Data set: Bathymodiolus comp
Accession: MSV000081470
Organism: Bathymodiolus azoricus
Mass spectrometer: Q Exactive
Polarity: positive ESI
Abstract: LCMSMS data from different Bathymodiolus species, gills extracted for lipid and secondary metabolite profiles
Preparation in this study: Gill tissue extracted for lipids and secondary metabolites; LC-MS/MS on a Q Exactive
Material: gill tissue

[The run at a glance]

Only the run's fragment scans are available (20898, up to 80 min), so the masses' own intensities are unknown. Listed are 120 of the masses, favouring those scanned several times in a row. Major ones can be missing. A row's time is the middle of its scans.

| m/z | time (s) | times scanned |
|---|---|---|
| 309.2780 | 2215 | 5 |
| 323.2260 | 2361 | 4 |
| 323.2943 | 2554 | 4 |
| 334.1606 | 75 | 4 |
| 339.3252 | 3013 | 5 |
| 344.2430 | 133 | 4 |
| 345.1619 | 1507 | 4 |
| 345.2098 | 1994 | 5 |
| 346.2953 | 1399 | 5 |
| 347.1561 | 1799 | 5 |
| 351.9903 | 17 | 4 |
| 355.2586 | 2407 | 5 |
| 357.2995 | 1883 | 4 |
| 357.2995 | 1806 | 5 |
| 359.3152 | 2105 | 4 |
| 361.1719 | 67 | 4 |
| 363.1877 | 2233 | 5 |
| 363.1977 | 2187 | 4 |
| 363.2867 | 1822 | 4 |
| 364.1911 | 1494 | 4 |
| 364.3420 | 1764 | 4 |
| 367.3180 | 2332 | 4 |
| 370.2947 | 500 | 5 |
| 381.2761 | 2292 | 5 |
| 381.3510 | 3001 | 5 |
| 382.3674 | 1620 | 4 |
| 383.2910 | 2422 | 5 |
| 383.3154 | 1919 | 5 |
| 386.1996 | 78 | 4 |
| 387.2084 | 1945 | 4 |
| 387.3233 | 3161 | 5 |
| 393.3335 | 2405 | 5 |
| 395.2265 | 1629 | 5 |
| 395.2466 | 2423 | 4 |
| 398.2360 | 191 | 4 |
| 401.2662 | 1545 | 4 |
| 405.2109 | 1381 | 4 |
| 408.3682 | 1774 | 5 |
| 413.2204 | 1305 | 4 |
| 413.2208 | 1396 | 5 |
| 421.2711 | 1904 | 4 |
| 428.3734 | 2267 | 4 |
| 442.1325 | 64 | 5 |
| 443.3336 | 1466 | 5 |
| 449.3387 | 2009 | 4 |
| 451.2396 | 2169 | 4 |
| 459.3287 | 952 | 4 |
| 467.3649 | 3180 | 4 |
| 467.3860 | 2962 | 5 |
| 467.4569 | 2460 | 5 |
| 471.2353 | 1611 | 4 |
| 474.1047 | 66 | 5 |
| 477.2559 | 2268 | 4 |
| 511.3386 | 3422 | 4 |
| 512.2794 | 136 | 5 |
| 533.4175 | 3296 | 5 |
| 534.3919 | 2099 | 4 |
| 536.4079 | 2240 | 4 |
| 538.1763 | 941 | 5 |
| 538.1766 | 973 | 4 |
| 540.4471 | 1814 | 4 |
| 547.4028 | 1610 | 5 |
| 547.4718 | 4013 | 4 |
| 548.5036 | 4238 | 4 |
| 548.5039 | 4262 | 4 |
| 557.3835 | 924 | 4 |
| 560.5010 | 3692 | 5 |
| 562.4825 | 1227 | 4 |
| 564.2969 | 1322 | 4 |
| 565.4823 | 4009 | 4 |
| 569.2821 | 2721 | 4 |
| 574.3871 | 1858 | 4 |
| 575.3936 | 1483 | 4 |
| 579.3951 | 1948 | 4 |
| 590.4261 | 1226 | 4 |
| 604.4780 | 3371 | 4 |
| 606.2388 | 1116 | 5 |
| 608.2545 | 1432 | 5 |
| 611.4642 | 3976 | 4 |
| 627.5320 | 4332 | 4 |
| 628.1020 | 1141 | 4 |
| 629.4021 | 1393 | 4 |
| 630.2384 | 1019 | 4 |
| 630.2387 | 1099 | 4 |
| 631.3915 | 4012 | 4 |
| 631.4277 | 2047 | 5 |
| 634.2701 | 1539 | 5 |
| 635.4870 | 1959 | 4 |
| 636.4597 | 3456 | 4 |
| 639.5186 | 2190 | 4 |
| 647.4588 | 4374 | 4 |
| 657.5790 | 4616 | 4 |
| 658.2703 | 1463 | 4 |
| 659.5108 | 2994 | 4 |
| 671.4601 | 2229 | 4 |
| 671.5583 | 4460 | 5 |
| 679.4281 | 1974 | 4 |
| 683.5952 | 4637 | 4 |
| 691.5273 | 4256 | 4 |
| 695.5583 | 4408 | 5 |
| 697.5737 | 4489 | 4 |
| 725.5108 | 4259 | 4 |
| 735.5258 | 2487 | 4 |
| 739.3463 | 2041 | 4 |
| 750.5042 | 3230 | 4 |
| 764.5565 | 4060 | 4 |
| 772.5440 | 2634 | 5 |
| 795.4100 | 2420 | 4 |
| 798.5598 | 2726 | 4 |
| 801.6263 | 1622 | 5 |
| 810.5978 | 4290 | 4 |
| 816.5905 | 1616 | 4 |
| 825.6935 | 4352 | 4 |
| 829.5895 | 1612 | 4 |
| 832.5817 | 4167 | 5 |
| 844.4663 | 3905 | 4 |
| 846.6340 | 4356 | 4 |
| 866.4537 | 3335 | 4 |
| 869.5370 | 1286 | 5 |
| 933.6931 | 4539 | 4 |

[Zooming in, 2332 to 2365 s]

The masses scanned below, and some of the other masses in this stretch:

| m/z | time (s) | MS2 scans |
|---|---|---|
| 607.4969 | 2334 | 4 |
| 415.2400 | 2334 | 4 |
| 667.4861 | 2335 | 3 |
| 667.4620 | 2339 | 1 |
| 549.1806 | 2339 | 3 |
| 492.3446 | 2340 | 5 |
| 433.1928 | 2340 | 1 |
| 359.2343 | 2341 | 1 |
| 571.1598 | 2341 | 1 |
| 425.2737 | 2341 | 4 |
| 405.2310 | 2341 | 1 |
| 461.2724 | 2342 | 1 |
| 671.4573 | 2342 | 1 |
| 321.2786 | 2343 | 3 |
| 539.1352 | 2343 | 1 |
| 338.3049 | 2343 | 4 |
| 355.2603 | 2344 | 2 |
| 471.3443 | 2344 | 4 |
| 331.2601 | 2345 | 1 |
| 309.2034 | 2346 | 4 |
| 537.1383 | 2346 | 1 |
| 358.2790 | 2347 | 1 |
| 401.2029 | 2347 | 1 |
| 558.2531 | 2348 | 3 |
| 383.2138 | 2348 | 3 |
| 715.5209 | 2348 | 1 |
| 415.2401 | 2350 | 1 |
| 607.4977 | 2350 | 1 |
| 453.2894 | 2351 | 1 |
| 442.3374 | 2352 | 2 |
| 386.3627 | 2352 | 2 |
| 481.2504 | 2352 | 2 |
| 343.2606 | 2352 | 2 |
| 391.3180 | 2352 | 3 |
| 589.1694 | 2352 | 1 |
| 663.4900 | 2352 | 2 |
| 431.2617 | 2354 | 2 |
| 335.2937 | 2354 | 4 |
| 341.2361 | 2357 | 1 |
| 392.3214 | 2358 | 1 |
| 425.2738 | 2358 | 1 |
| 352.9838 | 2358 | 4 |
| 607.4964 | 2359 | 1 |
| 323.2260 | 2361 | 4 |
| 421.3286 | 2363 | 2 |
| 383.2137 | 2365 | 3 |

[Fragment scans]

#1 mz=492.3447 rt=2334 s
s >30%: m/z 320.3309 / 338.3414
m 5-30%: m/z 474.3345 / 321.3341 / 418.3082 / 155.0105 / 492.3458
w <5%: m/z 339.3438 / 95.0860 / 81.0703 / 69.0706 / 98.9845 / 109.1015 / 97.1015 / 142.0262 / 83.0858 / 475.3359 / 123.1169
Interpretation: Likely the lipid LPE O-20:2 (C25H50NO6P, [M+H]+).
Fragment ions:
  492.3458 = precursor
  474.3345 = C25H49NO5P+ (loss of H2O)
  418.3082 = C22H45NO4P+ (loss of C3H6O2)
  338.3414 = C22H44NO+
  320.3309 = C22H42N+
  155.0105 = C3H8O5P+

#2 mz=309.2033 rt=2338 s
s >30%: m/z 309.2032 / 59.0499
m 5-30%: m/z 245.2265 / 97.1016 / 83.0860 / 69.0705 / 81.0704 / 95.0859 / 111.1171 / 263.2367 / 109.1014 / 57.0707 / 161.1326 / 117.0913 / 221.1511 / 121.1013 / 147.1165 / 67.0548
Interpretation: Best ion formula, uncertain: C16H30NaO4+.
Fragment ions:
  309.2032 = precursor
  221.1511 = C12H22NaO2+ (loss of C4H8O2)
  161.1326 = C12H17+
  147.1165 = C11H15+
  121.1013 = C9H13+
  117.0913 = C6H13O2+
  111.1171 = C8H15+
  109.1014 = C8H13+
  97.1016 = C7H13+
  95.0859 = C7H11+
  83.0860 = C6H11+
  81.0704 = C6H9+
  69.0705 = C5H9+
  67.0548 = C5H7+
  59.0499 = C3H7O+
  57.0707 = C4H9+
Candidates for C16H30O4 [M+Na]+, with the chance of each:
  3-butanoyloxydodecanoic acid, CCCCCCCCCC(CC(=O)O)OC(=O)CCC 20%
  other 80%

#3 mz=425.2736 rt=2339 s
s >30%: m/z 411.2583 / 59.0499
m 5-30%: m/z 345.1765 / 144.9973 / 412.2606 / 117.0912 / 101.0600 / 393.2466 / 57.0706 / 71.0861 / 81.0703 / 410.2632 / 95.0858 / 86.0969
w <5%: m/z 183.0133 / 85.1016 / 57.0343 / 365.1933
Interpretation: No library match. No formula scored well. Low-mass fragments fit 117.0912 C6H13O2+, 101.0600 C5H9O2+, 95.0858 C7H11+, 86.0969 C5H12N+, 81.0703 C6H9+, 71.0861 C5H11+, 59.0499 C3H7O+, 57.0706 C4H9+.

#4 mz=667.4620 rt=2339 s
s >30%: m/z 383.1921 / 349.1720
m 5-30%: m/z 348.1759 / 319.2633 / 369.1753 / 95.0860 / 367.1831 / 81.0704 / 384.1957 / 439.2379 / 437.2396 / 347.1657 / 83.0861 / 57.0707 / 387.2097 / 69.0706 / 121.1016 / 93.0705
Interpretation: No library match. No formula scored well. Low-mass fragments fit 121.1016 C9H13+, 95.0860 C7H11+, 93.0705 C7H9+, 83.0861 C6H11+, 81.0704 C6H9+, 69.0706 C5H9+, 57.0707 C4H9+.

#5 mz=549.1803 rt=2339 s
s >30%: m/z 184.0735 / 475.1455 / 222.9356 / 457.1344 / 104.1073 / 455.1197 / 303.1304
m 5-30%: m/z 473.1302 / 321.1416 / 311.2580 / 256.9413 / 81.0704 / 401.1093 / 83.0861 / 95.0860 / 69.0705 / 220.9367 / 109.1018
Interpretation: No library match. No formula scored well. Low-mass fragments fit 109.1018 C8H13+, 104.1073 C5H14NO+, 95.0860 C7H11+, 83.0861 C6H11+, 81.0704 C6H9+, 69.0705 C5H9+. Often a marker: 104.1073 (choline); isomers are possible.

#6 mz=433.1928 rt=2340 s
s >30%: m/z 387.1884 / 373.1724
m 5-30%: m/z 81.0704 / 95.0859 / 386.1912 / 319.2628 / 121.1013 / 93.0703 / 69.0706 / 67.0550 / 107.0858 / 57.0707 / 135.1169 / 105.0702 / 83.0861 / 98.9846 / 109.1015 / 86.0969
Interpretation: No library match. No formula scored well. Losses from the precursor: CH2O2 to 387.1884, C2H4O2 to 373.1724. Low-mass fragments fit 135.1169 C10H15+, 121.1013 C9H13+, 109.1015 C8H13+, 107.0858 C8H11+, 105.0702 C8H9+, 95.0859 C7H11+, 93.0703 C7H9+, 86.0969 C5H12N+, 83.0861 C6H11+, 81.0704 C6H9+, 69.0706 C5H9+, 67.0550 C5H7+, 57.0707 C4H9+.

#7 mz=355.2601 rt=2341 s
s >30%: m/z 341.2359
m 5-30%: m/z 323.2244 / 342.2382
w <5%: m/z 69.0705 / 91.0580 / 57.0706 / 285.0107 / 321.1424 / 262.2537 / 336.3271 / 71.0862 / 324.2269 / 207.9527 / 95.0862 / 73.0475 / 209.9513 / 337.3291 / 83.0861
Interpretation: Best ion formula, uncertain: C22H36NaO2+. Another ion of the same compound would help confirm this. Some main peaks are unassigned, so the spectrum may be mixed.

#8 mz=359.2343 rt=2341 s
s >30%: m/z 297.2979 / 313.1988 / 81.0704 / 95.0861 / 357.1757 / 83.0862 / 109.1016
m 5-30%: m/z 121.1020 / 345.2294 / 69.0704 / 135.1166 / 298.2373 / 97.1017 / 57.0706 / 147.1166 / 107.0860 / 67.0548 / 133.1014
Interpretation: Ion C21H36KO2+, likely [M+K]+ of C21H36O2; structure open. Another ion of the same compound would help confirm this.
Fragment ions:
  147.1166 = C11H15+
  135.1166 = C10H15+
  133.1014 = C10H13+
  121.1020 = C9H13+
  109.1016 = C8H13+
  107.0860 = C8H11+
  97.1017 = C7H13+
  95.0861 = C7H11+
  83.0862 = C6H11+
  81.0704 = C6H9+
  69.0704 = C5H9+
  67.0548 = C5H7+
  57.0706 = C4H9+

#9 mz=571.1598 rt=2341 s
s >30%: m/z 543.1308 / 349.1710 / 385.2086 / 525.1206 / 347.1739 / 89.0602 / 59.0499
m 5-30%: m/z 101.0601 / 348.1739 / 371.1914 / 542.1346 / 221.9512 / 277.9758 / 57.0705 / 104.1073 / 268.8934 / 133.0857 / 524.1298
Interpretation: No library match. No formula scored well. Losses from the precursor: C2H4 to 543.1308, C2H6O to 525.1206. Low-mass fragments fit 104.1073 C5H14NO+, 101.0601 C5H9O2+, 89.0602 C4H9O2+, 59.0499 C3H7O+, 57.0705 C4H9+. Often a marker: 89.0602 (polyethylene glycol unit); isomers are possible.

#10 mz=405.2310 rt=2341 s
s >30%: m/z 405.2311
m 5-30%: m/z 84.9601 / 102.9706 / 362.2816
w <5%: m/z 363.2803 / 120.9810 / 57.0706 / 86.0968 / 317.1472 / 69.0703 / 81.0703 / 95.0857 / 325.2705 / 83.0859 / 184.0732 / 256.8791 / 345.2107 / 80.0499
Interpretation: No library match. No formula scored well. Low-mass fragments fit 95.0857 C7H11+, 86.0968 C5H12N+, 83.0859 C6H11+, 81.0703 C6H9+, 69.0703 C5H9+, 57.0706 C4H9+.

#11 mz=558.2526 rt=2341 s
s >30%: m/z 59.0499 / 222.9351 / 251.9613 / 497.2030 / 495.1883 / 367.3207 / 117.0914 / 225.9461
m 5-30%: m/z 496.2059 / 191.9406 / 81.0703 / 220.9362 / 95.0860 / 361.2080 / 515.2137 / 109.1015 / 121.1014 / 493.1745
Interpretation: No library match. No formula scored well. Low-mass fragments fit 121.1014 C9H13+, 117.0914 C6H13O2+, 109.1015 C8H13+, 95.0860 C7H11+, 81.0703 C6H9+, 59.0499 C3H7O+.

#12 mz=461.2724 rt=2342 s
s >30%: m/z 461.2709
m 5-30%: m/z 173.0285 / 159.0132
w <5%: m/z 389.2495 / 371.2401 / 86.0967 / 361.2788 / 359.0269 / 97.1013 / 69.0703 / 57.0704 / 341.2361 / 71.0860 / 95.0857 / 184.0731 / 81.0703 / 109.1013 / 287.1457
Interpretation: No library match. No formula scored well. Low-mass fragments fit 109.1013 C8H13+, 97.1013 C7H13+, 95.0857 C7H11+, 86.0967 C5H12N+, 81.0703 C6H9+, 71.0860 C5H11+, 69.0703 C5H9+, 57.0704 C4H9+.

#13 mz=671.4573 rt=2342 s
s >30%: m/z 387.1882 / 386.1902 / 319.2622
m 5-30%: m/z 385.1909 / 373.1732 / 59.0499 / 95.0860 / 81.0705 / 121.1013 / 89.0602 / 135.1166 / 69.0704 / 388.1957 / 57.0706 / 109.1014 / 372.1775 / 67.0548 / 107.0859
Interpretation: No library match. No formula scored well. Low-mass fragments fit 135.1166 C10H15+, 121.1013 C9H13+, 109.1014 C8H13+, 107.0859 C8H11+, 95.0860 C7H11+, 89.0602 C4H9O2+, 81.0705 C6H9+, 69.0704 C5H9+, 67.0548 C5H7+, 59.0499 C3H7O+, 57.0706 C4H9+.

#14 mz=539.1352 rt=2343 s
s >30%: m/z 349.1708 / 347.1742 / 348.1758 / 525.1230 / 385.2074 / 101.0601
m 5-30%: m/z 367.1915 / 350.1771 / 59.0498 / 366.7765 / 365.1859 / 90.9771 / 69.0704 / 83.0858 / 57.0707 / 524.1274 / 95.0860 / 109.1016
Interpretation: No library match. No formula scored well. Low-mass fragments fit 109.1016 C8H13+, 101.0601 C5H9O2+, 95.0860 C7H11+, 83.0858 C6H11+, 69.0704 C5H9+, 59.0498 C3H7O+, 57.0707 C4H9+.

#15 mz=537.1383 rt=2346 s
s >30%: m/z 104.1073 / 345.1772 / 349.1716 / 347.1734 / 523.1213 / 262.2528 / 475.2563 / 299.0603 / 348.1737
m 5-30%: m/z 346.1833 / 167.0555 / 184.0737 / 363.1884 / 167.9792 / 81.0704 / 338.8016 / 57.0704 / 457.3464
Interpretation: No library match. No formula scored well. Low-mass fragments fit 104.1073 C5H14NO+, 81.0704 C6H9+, 57.0704 C4H9+. Often a marker: 104.1073 (choline); isomers are possible.

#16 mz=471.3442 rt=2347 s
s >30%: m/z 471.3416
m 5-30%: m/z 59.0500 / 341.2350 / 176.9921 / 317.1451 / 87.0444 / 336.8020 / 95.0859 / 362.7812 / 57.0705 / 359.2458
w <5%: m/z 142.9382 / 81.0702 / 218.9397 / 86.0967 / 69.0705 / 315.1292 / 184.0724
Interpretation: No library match. No formula scored well. Low-mass fragments fit 95.0859 C7H11+, 87.0444 C4H7O2+, 86.0967 C5H12N+, 81.0702 C6H9+, 69.0705 C5H9+, 59.0500 C3H7O+, 57.0705 C4H9+.

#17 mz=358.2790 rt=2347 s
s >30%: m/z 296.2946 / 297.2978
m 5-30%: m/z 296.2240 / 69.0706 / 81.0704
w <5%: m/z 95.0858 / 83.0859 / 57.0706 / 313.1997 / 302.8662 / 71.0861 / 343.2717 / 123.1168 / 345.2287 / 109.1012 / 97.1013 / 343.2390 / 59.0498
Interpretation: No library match. No formula scored well. Low-mass fragments fit 81.0704 C6H9+, 69.0706 C5H9+.

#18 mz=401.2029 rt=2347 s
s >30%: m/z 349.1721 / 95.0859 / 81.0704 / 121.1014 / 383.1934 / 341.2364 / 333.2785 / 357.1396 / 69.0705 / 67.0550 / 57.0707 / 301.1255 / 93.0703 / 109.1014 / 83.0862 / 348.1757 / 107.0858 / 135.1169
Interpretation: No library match. No formula scored well. Losses from the precursor: H2O to 383.1934. Low-mass fragments fit 135.1169 C10H15+, 121.1014 C9H13+, 109.1014 C8H13+, 107.0858 C8H11+, 95.0859 C7H11+, 93.0703 C7H9+, 83.0862 C6H11+, 81.0704 C6H9+, 69.0705 C5H9+, 67.0550 C5H7+.

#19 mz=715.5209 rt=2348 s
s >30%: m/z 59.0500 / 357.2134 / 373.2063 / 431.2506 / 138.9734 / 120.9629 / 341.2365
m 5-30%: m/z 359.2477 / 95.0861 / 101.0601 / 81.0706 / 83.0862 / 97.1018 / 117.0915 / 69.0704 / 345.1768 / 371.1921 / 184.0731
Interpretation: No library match. No formula scored well. Low-mass fragments fit 117.0915 C6H13O2+, 101.0601 C5H9O2+, 97.1018 C7H13+, 95.0861 C7H11+, 83.0862 C6H11+, 81.0706 C6H9+, 69.0704 C5H9+.

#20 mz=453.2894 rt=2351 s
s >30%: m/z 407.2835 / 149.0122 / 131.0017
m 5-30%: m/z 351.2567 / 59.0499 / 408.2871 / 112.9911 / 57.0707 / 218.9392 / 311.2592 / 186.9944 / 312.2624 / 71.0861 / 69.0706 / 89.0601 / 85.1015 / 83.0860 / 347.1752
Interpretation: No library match. No formula scored well. Low-mass fragments fit 89.0601 C4H9O2+, 85.1015 C6H13+, 83.0860 C6H11+, 71.0861 C5H11+, 69.0706 C5H9+, 59.0499 C3H7O+.

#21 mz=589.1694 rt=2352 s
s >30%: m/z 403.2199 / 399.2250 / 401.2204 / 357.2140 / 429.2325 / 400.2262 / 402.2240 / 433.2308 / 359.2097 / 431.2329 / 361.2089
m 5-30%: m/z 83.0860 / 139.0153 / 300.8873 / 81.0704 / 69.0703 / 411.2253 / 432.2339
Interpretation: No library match. No formula scored well. Low-mass fragments fit 83.0860 C6H11+, 81.0704 C6H9+, 69.0703 C5H9+.

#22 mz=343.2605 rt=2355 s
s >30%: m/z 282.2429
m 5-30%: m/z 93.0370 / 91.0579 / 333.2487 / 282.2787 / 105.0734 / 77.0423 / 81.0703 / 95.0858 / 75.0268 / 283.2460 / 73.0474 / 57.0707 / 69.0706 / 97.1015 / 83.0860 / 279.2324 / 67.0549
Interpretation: Composition C21H36NaO2+; not identified further. Another ion of the same compound would help confirm this. Some main peaks are unassigned, so the spectrum may be mixed.

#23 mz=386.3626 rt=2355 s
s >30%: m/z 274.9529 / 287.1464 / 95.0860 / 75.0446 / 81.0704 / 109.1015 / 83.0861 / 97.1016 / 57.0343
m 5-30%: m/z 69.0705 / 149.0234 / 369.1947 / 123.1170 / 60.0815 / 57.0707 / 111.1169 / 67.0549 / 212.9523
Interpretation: Best ion formula, uncertain: C23H48NO3+.
Fragment ions:
  123.1170 = C9H15+
  111.1169 = C8H15+
  109.1015 = C8H13+
  97.1016 = C7H13+
  95.0860 = C7H11+
  83.0861 = C6H11+
  81.0704 = C6H9+
  75.0446 = C3H7O2+
  69.0705 = C5H9+
  67.0549 = C5H7+
  57.0707 = C4H9+
  57.0343 = C3H5O+

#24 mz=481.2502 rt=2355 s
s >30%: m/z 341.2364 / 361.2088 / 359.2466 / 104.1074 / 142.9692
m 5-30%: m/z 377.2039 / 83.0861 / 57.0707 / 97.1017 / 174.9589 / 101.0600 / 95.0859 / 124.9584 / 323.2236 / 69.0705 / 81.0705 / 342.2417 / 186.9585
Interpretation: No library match. No formula scored well. Low-mass fragments fit 104.1074 C5H14NO+, 101.0600 C5H9O2+, 97.1017 C7H13+, 95.0859 C7H11+, 83.0861 C6H11+, 81.0705 C6H9+, 69.0705 C5H9+. Often a marker: 104.1074 (choline); isomers are possible.

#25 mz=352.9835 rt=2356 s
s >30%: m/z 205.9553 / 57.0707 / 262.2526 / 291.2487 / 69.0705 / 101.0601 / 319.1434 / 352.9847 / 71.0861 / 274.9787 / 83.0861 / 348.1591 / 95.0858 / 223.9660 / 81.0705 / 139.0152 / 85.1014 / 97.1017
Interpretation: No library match. No formula scored well. Low-mass fragments fit 101.0601 C5H9O2+, 97.1017 C7H13+, 95.0858 C7H11+, 85.1014 C6H13+, 83.0861 C6H11+, 81.0705 C6H9+, 71.0861 C5H11+, 69.0705 C5H9+, 57.0707 C4H9+.

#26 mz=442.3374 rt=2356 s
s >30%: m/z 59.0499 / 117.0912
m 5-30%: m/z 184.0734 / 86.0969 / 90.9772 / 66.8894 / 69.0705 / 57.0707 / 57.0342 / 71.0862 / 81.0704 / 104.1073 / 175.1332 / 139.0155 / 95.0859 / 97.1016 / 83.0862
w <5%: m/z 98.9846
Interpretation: [M+NH4]+ of C21H44O8; probably PPG (7), CC(O)COC(C)COC(C)COC(C)COC(C)COC(C)COC(C)CO or a near isomer.
Fragment ions:
  175.1332 = C9H19O3+
  117.0912 = C6H13O2+
  97.1016 = C7H13+
  95.0859 = C7H11+
  83.0862 = C6H11+
  81.0704 = C6H9+
  71.0862 = C5H11+
  69.0705 = C5H9+
  59.0499 = C3H7O+
  57.0707 = C4H9+
  57.0342 = C3H5O+
Candidates for C21H44O8 [M+NH4]+, with the chance of each:
  PPG (7), CC(O)COC(C)COC(C)COC(C)COC(C)COC(C)COC(C)CO 32%
  CC(O)COCC(C)OCC(C)OCC(C)OCC(C)OCC(C)OCC(C)O 6%
  other 62%

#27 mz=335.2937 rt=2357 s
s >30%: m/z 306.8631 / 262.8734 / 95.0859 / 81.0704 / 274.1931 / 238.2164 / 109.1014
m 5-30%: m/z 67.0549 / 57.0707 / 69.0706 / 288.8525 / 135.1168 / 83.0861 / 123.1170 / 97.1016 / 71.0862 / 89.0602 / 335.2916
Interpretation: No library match. No formula scored well. Low-mass fragments fit 135.1168 C10H15+, 123.1170 C9H15+, 109.1014 C8H13+, 97.1016 C7H13+, 95.0859 C7H11+, 89.0602 C4H9O2+, 83.0861 C6H11+, 81.0704 C6H9+, 71.0862 C5H11+, 69.0706 C5H9+, 67.0549 C5H7+, 57.0707 C4H9+. Often a marker: 89.0602 (polyethylene glycol unit); isomers are possible.

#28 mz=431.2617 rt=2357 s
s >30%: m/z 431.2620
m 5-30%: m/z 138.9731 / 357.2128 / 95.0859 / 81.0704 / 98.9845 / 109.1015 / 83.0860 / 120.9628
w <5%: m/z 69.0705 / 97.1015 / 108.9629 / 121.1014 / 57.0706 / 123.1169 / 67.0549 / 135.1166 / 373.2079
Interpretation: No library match. No formula scored well. Low-mass fragments fit 135.1166 C10H15+, 123.1169 C9H15+, 121.1014 C9H13+, 109.1015 C8H13+, 97.1015 C7H13+, 95.0859 C7H11+, 83.0860 C6H11+, 81.0704 C6H9+, 69.0705 C5H9+, 67.0549 C5H7+, 57.0706 C4H9+.

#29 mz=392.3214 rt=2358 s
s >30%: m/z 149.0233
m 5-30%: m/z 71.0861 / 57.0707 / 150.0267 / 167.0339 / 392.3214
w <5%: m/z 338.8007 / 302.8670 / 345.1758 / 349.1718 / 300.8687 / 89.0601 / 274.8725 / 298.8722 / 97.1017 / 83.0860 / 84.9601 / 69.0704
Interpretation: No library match. No formula scored well. Low-mass fragments fit 71.0861 C5H11+, 57.0707 C4H9+.

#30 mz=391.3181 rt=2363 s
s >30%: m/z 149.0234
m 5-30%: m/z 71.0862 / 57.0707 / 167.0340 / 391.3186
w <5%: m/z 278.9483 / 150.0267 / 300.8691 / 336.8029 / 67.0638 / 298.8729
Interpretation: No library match. Formula candidates: C23H44NaO3+, score 0.10. Low-mass fragments fit 71.0862 C5H11+, 57.0707 C4H9+.

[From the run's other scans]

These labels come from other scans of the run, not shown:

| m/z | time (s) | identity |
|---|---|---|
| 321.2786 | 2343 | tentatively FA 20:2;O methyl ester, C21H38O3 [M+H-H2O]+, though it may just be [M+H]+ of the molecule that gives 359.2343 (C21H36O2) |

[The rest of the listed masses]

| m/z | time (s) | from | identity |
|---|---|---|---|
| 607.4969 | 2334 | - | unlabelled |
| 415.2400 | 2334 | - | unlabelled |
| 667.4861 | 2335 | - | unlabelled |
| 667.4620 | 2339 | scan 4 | unlabelled |
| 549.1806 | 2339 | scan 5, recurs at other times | unlabelled (perhaps background, or a peak's tail) |
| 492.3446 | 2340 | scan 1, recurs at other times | likely LPE O-20:2, C25H50NO6P [M+H]+ (perhaps background, or a peak's tail) |
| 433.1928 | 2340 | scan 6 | unlabelled |
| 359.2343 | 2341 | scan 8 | probably C21H36O2 [M+K]+ |
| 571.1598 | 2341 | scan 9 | unlabelled |
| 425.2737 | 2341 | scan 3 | unlabelled |
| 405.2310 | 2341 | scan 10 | unlabelled |
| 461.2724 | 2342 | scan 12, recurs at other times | unlabelled (perhaps background, or a peak's tail) |
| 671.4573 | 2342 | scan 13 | unlabelled |
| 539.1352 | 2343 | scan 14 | unlabelled |
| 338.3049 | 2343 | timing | probably [M+NH4]+ of the molecule that gives 359.2343 (C21H36O2) |
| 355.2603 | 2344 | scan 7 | tentatively C22H36NaO2+ (the spectrum may be mixed) |
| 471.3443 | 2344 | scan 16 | unlabelled |
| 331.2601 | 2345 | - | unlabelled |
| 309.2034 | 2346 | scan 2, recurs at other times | tentatively C16H30NaO4+ (perhaps background, or a peak's tail) |
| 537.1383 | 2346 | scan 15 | unlabelled |
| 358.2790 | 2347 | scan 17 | unlabelled |
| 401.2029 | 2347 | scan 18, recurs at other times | unlabelled (perhaps background, or a peak's tail) |
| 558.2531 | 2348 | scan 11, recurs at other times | unlabelled (perhaps background, or a peak's tail) |
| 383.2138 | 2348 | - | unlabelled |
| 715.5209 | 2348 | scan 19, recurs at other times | unlabelled (perhaps background, or a peak's tail) |
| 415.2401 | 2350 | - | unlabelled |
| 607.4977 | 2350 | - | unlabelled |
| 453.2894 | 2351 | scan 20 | unlabelled |
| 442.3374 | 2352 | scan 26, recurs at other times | likely PPG (7) or an isomer, C21H44O8 [M+NH4]+, usually a lab contaminant (perhaps background, or a peak's tail) |
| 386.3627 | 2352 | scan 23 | tentatively C23H48NO3+ |
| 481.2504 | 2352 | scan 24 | unlabelled |
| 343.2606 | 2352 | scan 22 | probably C21H36NaO2+ (the spectrum may be mixed) |
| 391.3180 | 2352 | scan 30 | unlabelled |
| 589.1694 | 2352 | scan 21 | unlabelled |
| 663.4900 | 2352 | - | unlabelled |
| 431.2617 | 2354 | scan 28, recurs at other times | unlabelled (perhaps background, or a peak's tail) |
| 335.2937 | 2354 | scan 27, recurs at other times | unlabelled (perhaps background, or a peak's tail) |
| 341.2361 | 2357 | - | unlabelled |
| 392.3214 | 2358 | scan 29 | unlabelled |
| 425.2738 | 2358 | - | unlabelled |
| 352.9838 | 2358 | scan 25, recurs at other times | unlabelled (perhaps background, or a peak's tail) |
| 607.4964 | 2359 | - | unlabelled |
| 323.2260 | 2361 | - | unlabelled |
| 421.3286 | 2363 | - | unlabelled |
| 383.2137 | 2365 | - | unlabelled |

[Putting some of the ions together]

- At 2341 s, 2 masses probably come from one molecule, C21H36O2: 359.2343 [M+K]+ and 338.3049 [M+NH4]+.